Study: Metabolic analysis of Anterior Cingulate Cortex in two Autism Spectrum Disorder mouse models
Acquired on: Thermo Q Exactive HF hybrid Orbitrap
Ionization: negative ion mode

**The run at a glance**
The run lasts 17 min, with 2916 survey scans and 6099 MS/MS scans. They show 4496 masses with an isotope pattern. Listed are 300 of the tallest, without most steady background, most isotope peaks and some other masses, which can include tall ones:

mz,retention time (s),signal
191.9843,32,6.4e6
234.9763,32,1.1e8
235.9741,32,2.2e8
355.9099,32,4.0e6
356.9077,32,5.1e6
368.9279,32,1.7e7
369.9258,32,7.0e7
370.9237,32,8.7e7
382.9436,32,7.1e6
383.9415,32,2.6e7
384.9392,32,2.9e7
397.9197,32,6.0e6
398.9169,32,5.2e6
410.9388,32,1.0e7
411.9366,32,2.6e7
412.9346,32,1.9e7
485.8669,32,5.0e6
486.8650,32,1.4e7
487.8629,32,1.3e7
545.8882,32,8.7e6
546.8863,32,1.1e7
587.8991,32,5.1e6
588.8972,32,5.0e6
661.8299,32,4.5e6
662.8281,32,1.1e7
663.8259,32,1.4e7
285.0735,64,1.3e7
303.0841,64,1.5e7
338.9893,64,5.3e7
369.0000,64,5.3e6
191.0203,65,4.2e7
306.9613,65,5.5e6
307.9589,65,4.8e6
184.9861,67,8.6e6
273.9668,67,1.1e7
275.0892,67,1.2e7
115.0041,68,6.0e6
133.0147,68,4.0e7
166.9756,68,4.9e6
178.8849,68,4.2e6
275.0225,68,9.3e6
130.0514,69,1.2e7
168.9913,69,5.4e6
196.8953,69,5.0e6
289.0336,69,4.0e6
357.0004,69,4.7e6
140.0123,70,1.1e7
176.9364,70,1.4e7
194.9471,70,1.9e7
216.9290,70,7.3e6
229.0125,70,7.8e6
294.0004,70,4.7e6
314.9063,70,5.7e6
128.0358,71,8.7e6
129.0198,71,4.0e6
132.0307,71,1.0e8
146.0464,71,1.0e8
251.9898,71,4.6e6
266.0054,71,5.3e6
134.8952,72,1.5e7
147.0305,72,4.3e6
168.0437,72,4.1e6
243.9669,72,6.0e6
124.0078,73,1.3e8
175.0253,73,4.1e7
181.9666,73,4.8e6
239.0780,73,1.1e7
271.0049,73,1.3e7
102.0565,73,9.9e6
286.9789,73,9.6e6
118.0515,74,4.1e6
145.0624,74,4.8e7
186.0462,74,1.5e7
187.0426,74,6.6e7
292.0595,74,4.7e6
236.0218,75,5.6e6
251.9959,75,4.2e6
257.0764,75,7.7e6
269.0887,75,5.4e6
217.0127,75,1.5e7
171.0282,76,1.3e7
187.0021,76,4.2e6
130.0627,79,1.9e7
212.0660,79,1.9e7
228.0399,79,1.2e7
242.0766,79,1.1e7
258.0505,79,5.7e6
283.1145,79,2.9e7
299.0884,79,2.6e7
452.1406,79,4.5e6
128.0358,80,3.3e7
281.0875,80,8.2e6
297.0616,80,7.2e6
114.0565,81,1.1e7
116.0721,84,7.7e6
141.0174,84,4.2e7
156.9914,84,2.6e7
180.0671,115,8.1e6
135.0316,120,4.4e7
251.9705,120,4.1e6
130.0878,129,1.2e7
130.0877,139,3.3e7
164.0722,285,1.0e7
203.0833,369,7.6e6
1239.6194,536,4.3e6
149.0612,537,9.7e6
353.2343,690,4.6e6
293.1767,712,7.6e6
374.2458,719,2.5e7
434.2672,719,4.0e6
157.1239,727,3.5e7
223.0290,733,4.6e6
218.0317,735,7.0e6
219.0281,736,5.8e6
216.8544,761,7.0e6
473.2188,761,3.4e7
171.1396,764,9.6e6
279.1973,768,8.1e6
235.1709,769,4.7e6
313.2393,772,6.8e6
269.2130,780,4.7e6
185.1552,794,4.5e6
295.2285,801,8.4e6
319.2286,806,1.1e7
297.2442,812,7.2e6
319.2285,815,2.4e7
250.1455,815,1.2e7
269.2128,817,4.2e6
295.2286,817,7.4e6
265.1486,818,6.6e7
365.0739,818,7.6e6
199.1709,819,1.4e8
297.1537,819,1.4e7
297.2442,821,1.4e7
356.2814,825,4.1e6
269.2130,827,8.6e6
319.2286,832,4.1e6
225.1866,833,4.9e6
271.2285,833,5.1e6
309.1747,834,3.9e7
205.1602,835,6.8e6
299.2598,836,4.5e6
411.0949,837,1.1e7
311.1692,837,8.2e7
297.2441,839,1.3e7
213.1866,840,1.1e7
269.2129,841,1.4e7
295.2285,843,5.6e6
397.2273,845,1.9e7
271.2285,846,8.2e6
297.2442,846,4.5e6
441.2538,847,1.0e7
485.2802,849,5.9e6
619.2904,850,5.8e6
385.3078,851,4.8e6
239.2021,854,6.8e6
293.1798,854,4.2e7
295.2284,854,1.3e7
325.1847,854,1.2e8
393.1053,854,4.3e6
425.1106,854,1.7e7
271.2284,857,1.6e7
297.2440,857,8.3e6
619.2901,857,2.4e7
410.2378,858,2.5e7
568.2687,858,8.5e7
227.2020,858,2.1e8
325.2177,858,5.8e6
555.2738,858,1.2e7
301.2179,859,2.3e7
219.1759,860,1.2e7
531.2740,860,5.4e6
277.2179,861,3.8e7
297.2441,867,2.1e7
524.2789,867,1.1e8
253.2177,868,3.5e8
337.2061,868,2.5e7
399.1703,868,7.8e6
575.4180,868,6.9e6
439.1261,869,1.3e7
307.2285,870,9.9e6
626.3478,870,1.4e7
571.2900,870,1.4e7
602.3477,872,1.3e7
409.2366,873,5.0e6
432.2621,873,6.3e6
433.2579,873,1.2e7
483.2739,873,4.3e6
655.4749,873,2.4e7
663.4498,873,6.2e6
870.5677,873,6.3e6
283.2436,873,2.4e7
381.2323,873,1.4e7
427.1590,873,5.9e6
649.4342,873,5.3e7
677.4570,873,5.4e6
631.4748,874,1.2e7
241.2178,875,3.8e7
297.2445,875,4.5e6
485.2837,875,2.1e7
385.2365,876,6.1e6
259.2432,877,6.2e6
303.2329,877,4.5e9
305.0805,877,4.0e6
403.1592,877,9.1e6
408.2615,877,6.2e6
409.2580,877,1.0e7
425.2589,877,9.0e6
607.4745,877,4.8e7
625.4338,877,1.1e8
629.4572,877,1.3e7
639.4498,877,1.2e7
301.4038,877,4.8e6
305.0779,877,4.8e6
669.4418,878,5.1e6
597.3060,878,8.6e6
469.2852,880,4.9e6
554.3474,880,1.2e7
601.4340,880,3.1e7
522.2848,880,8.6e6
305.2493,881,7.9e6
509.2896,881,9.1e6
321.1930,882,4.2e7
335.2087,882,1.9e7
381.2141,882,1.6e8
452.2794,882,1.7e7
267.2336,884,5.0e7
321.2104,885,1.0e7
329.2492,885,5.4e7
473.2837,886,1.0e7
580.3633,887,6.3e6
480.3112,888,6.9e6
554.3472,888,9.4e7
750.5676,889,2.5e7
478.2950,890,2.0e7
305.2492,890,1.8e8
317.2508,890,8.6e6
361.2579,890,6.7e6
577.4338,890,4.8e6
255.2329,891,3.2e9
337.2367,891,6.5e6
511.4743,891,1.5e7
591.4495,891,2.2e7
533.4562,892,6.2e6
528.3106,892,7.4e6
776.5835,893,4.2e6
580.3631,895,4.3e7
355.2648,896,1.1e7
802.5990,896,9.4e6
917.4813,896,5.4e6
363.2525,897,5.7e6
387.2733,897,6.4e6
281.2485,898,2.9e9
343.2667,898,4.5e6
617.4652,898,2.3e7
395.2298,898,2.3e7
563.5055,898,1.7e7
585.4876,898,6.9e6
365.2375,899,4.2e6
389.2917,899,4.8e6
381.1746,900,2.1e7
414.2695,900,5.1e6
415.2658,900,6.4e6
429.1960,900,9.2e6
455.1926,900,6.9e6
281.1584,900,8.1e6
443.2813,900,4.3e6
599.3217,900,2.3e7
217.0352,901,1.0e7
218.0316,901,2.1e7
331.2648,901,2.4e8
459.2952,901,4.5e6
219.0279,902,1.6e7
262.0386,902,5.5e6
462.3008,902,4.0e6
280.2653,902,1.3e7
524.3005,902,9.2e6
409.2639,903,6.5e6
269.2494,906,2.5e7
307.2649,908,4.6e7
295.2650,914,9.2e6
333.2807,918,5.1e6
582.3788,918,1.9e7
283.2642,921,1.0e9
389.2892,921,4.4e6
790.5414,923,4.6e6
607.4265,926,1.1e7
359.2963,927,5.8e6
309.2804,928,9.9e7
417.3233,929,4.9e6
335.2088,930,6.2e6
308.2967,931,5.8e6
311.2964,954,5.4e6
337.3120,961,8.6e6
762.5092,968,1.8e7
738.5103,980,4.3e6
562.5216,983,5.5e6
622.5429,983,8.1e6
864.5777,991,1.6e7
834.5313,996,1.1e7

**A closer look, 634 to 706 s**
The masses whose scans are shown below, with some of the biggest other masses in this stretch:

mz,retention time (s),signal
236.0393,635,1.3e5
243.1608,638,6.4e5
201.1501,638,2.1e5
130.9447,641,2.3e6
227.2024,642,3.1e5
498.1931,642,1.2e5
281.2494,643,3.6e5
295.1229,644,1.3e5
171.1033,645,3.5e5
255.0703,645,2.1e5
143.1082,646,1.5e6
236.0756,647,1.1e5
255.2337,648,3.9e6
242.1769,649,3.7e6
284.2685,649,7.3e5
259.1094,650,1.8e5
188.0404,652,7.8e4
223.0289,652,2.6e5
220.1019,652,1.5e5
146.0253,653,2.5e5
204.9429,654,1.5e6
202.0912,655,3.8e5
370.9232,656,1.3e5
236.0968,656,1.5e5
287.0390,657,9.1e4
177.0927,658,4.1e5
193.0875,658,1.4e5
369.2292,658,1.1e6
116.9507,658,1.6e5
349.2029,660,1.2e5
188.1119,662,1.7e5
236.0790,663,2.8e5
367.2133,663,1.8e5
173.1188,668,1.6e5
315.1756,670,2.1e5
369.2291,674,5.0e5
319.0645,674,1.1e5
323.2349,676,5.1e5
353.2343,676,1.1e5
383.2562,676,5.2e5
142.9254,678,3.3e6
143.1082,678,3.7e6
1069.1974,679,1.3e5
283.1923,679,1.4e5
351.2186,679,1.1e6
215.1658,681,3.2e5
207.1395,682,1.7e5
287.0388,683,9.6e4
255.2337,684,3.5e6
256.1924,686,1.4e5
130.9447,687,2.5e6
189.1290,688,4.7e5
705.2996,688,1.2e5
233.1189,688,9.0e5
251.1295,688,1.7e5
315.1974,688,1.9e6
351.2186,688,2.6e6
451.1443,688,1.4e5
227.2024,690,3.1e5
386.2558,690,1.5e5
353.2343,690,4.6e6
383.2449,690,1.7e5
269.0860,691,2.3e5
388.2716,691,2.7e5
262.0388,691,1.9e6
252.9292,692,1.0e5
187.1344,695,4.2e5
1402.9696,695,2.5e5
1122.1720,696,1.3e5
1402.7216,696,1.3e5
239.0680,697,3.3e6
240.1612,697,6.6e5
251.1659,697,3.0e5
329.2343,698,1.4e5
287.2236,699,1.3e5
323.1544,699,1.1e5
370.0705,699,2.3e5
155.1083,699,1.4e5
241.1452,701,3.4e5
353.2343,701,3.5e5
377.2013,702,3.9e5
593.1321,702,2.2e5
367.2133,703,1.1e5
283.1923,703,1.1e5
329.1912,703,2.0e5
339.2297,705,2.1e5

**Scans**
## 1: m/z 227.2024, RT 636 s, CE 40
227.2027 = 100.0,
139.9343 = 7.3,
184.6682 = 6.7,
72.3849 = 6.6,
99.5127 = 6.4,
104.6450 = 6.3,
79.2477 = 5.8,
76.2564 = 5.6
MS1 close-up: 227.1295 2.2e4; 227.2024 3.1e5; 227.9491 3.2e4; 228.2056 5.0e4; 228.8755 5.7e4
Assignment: Ion formula C14H27O2-; adduct and structure open. This scan alone may not settle the call.

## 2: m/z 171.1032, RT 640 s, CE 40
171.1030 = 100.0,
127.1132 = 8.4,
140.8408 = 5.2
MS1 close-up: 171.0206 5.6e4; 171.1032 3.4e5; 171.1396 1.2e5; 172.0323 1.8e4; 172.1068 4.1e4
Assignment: Ion formula C9H15O3-; adduct and structure open. This scan alone may not settle the call. (p = 0.93).
Fragment ions:
171.1030 C9H15O3- (precursor)
127.1132 C8H15O- (loss of CO2)

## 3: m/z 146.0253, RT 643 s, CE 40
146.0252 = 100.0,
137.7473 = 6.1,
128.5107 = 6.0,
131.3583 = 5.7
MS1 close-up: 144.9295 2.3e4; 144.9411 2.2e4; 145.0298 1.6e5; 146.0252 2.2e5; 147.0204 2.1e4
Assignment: Ion formula probably C8H4NO2-. This scan alone may not settle the call.

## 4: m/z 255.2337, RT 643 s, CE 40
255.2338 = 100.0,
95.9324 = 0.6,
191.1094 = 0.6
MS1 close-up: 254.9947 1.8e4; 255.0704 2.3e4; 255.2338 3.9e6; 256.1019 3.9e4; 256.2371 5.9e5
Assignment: Ion formula probably C16H31O2-. This scan alone may not settle the call.

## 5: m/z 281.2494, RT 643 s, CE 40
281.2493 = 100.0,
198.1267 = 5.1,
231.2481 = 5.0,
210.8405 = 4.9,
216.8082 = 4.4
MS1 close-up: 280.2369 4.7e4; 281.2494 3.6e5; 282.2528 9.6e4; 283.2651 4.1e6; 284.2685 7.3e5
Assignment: Ion formula C18H33O2-; adduct and structure open.

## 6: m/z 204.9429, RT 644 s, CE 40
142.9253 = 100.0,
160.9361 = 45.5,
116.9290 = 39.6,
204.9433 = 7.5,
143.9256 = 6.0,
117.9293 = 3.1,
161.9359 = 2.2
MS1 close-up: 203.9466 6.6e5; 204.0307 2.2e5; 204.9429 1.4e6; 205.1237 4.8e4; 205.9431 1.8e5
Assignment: Likely inorganic or metal-containing ion. (p = 0.80)

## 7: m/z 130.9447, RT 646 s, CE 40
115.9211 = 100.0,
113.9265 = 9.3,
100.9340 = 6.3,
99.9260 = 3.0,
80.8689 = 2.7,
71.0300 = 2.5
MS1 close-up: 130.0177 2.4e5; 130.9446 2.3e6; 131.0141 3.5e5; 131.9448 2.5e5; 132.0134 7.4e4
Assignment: Likely inorganic or metal-containing ion. (p = 0.80)

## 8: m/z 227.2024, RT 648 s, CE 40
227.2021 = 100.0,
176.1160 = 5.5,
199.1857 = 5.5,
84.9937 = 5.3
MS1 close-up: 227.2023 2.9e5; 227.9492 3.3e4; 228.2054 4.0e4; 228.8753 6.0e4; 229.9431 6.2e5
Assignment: Ion formula C14H27O2-; adduct and structure open.

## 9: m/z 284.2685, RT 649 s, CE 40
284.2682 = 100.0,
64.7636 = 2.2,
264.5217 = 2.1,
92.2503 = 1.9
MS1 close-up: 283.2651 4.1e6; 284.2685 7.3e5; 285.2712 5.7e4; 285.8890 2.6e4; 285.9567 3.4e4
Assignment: Ion formula probably C18H35O2-. The selected precursor is its M+1 isotope peak.

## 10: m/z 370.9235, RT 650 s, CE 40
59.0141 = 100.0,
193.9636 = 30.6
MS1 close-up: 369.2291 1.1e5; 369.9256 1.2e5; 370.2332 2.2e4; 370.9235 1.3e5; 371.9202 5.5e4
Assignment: Likely inorganic or metal-containing ion. This scan alone may not settle the call. (p = 0.78)

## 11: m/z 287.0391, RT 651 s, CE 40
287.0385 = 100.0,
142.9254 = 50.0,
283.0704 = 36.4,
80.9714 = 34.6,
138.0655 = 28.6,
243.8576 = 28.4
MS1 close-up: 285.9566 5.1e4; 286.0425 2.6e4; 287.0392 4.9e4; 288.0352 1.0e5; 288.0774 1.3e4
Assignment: Likely inorganic or metal-containing ion. (p = 0.65)

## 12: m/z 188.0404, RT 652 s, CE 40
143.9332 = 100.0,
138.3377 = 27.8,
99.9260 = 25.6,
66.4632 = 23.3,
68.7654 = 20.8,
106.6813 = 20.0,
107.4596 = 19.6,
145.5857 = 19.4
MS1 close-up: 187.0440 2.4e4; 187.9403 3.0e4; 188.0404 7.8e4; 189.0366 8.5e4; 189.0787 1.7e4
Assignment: Likely inorganic or metal-containing ion. (p = 0.80)

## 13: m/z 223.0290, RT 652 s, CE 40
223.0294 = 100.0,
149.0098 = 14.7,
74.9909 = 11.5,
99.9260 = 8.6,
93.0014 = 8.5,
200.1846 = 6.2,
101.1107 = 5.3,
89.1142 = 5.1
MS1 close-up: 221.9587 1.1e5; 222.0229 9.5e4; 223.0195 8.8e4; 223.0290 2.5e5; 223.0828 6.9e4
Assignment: Ion formula probably C7H11O6S-. This scan alone may not settle the call. (p = 0.85) The spectrum may be mixed.
Fragment ions:
223.0294 C7H11O6S- (precursor)
149.0098 C4H5O6- (loss of C3H6S)
93.0014 C2H5O2S-
74.9909 C2H3OS-

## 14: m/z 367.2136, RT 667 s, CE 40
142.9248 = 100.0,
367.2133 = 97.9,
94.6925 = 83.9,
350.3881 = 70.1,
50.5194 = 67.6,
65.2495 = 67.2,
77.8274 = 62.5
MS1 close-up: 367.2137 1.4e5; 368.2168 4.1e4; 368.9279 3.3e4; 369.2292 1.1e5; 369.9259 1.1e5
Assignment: Ion formula probably C20H31O6-. This scan alone may not settle the call. Some main peaks are unassigned, so the spectrum may be mixed.

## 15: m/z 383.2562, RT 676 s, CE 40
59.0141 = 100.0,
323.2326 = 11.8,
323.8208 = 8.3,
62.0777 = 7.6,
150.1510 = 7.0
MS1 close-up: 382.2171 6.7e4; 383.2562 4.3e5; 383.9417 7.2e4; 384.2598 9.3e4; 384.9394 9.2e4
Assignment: Formula candidates: C20H35N2O5- 0.25. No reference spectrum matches.

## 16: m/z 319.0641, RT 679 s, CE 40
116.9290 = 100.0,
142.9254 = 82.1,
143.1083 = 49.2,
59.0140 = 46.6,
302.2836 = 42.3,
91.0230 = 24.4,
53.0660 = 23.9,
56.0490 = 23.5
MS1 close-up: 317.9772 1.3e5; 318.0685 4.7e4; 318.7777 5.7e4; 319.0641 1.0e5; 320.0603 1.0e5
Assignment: No confident formula. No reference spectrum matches. The spectrum may be mixed.

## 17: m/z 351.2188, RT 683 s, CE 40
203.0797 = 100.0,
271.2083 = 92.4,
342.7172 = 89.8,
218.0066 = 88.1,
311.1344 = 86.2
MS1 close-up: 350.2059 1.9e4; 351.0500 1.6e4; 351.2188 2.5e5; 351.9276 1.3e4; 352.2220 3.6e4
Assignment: Ion formula probably C20H31O5-. Some main peaks are unassigned, so the spectrum may be mixed.

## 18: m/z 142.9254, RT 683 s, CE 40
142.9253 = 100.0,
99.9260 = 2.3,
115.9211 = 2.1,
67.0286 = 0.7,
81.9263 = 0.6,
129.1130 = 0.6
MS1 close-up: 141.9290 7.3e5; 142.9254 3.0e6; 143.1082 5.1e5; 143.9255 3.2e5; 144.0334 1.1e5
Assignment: Likely inorganic or metal-containing ion. (p = 0.65)

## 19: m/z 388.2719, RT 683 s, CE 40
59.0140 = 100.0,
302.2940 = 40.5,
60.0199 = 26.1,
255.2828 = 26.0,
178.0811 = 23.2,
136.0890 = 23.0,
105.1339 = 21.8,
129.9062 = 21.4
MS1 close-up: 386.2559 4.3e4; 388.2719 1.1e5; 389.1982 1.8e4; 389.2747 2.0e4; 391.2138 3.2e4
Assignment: Ion formula probably C20H38NO6-. Some main peaks are unassigned, so the spectrum may be mixed.

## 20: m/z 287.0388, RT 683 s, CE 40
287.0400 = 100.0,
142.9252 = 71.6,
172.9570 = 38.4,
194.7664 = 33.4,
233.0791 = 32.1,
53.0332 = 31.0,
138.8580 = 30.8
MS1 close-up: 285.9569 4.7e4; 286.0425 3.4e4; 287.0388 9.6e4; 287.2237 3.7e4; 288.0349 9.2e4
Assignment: Likely inorganic or metal-containing ion. (p = 0.65)

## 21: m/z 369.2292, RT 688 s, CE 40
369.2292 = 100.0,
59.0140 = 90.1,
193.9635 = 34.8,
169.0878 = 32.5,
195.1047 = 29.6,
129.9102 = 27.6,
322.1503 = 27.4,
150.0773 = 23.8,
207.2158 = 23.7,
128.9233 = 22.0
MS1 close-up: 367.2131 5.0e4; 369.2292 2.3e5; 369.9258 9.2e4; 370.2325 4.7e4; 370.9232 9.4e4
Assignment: Ion formula probably C20H33O6-.

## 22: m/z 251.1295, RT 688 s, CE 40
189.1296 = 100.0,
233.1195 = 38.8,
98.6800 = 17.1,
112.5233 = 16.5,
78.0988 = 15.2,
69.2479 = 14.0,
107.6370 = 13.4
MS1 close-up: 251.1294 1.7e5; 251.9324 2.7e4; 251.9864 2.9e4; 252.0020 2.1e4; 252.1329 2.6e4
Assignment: Likely formula C14H20O4 ([M-H]-, ion C14H19O4-). (p = 0.72).
Fragment ions:
233.1195 C14H17O3- (loss of H2O)
189.1296 C13H17O- (loss of CH2O3)

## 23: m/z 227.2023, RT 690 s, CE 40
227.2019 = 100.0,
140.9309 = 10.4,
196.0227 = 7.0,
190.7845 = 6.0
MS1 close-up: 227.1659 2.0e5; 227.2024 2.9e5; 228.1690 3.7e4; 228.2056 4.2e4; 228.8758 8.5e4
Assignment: Ion formula C14H27O2-; adduct and structure open.

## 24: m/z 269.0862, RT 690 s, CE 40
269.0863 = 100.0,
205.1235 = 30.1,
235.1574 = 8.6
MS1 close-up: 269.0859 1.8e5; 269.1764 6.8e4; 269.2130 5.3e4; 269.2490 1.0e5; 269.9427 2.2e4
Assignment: Ion formula probably C13H17O4S-. This scan alone may not settle the call. (p = 0.81) The spectrum may be mixed.
Fragment ions:
269.0863 C13H17O4S- (precursor)
205.1235 C13H17O2- (loss of O2S)

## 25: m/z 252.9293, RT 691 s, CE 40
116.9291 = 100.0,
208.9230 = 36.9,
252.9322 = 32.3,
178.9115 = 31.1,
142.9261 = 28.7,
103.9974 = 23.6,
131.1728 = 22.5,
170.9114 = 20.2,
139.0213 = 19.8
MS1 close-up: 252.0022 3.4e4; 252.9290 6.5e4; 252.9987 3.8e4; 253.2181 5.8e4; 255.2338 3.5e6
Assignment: Likely inorganic or metal-containing ion. (p = 0.80) The spectrum may be mixed.

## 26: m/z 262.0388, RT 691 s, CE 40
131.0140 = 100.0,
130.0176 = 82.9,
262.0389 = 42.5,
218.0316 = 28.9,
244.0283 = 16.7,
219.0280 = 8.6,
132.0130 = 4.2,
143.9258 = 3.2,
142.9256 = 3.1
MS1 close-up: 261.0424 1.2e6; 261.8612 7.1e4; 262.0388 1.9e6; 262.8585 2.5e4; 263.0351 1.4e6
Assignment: Likely metal adduct ion. (p = 0.60)

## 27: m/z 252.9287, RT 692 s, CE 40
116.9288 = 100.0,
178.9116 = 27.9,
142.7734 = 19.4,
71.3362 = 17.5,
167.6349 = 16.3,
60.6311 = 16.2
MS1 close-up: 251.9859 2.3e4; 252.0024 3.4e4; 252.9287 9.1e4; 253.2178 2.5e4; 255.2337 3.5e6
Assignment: Likely inorganic or metal-containing ion. This scan alone may not settle the call. (p = 0.78)

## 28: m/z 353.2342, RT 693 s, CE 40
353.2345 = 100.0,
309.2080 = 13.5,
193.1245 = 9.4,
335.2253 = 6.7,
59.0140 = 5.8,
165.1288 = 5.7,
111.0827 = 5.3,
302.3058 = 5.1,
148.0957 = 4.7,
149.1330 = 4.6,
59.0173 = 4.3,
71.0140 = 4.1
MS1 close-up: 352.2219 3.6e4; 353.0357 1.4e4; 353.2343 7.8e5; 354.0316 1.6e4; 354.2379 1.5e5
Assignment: Likely formula C20H34O5 ([M-H]-, ion C20H33O5-). (p = 0.85).
Fragment ions:
353.2345 C20H33O5- (precursor)
309.2080 C18H29O4- (loss of C2H4O)
193.1245 C12H17O2-
165.1288 C11H17O-
111.0827 C7H11O-
71.0140 C3H3O2-
59.0140 C2H3O2-
Ranked candidates for C20H34O5 [M-H]-:
CCC(O)C=CC1C(O)CC(O)C1CC=CCCCCCCC(=O)O: 17%
CCC(O)C=CC1C(O)CC(O)C1CC=CCCCC(=O)OC(C)C: 5%
11-epi-8-F2t-IsoP, CCCCCC1C(O)CC(O)C1C=CC(O)CC=CCCCC(=O)O: 5%
CCC(O)CCC1C(O)CC(O)C1C=CCCC=CCCCC(=O)O: 3%
5-F2c-IsoP, CCCCCC=CCC1C(O)CC(O)C1C=CC(O)CCCC(=O)O: 3%
something else: 67%

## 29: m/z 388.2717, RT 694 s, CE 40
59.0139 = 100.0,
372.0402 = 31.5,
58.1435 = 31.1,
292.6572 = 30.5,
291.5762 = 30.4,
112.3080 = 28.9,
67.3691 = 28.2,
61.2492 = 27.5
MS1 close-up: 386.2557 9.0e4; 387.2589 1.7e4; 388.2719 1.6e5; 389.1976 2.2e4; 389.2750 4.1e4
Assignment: Ion formula C20H38NO6-; adduct and structure open. This scan alone may not settle the call. Some main peaks are unassigned, so the spectrum may be mixed.

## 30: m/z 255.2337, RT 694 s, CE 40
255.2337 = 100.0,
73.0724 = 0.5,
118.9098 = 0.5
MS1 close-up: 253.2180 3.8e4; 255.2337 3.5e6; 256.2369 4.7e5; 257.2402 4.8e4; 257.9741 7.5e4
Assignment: Ion formula probably C16H31O2-. This scan alone may not settle the call.

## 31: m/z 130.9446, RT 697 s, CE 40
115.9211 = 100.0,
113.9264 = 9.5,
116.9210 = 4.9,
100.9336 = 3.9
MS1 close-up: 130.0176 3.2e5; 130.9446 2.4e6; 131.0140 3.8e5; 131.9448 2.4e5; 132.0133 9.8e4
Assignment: Likely inorganic or metal-containing ion. (p = 0.80)

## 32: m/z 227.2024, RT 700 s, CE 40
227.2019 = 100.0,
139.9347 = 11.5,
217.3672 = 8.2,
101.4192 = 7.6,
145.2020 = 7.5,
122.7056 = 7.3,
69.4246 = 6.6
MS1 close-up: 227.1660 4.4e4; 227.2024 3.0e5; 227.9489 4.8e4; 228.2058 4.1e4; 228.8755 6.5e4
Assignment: Ion formula C14H27O2-; adduct and structure open. This scan alone may not settle the call.

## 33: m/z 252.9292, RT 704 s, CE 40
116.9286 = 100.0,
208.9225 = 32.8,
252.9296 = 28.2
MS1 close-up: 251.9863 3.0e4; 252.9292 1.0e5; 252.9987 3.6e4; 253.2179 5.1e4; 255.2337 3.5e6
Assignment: Likely inorganic or metal-containing ion. This scan alone may not settle the call. (p = 0.78) The spectrum may be mixed.

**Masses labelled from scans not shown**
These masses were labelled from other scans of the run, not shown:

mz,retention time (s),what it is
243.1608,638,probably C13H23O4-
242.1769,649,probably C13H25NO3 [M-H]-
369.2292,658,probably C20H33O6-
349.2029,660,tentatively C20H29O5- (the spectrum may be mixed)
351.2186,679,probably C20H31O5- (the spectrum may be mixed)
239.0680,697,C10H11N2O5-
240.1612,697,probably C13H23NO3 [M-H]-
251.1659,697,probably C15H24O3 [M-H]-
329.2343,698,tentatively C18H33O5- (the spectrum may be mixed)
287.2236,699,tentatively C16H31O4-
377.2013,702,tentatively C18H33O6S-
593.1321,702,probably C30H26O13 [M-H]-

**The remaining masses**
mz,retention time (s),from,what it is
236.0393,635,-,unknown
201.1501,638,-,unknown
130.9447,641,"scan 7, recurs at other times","probably an inorganic or metal-containing ion (perhaps background, or a peak's tail)"
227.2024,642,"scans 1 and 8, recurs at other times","probably C14H27O2- (perhaps background, or a peak's tail)"
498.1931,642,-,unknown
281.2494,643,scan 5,probably C18H33O2-
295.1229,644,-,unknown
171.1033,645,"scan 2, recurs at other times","probably C9H15O3- (perhaps background, or a peak's tail)"
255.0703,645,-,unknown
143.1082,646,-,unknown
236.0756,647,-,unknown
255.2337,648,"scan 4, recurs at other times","tentatively C16H31O2- (perhaps background, or a peak's tail)"
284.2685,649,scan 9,perhaps an isotope peak of C18H35O2-
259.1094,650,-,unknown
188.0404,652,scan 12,probably an inorganic or metal-containing ion
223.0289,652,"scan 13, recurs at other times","tentatively C7H11O6S- (the spectrum may be mixed) (perhaps background, or a peak's tail)"
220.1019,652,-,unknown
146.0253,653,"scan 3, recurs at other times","tentatively C8H4NO2- (perhaps background, or a peak's tail)"
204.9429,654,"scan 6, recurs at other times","probably an inorganic or metal-containing ion (perhaps background, or a peak's tail)"
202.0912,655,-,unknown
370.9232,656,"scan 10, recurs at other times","probably an inorganic or metal-containing ion (perhaps background, or a peak's tail)"
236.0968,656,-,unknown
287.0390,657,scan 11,probably an inorganic or metal-containing ion
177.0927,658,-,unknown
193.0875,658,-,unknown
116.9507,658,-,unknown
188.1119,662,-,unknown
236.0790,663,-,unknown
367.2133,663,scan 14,tentatively C20H31O6- (the spectrum may be mixed)
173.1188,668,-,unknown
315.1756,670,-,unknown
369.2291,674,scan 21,tentatively C20H33O6-
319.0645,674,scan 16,unknown
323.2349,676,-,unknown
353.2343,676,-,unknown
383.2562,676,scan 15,unknown
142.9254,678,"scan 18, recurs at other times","probably an inorganic or metal-containing ion (perhaps background, or a peak's tail)"
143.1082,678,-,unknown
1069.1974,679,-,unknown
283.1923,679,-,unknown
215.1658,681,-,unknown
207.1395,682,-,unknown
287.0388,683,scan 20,probably an inorganic or metal-containing ion
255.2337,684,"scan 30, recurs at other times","tentatively C16H31O2- (perhaps background, or a peak's tail)"
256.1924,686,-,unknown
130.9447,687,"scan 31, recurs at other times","probably an inorganic or metal-containing ion (perhaps background, or a peak's tail)"
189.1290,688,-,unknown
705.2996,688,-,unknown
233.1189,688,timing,probably [M-H-H2O]- of the molecule that gives 251.1295 (C14H20O4)
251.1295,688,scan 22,probably C14H20O4 [M-H]-
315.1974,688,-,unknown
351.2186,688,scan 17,tentatively C20H31O5- (the spectrum may be mixed)
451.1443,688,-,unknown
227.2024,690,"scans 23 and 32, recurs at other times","probably C14H27O2- (perhaps background, or a peak's tail)"
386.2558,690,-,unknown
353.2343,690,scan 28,probably C20H34O5 [M-H]-
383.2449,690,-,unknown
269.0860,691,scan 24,tentatively C13H17O4S- (the spectrum may be mixed)
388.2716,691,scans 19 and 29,tentatively C20H38NO6- (the spectrum may be mixed)
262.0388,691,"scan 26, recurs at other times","probably a metal adduct ion (perhaps background, or a peak's tail)"
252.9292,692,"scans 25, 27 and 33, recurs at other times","probably an inorganic or metal-containing ion (perhaps background, or a peak's tail)"
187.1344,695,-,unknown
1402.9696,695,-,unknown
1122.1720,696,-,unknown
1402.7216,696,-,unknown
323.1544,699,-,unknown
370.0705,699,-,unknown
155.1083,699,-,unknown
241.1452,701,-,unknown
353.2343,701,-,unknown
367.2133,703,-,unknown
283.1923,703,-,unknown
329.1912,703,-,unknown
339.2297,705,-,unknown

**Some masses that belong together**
- At 688 s, 2 masses probably come from one molecule, C14H20O4: 251.1295 [M-H]- and 233.1189 [M-H-H2O]-.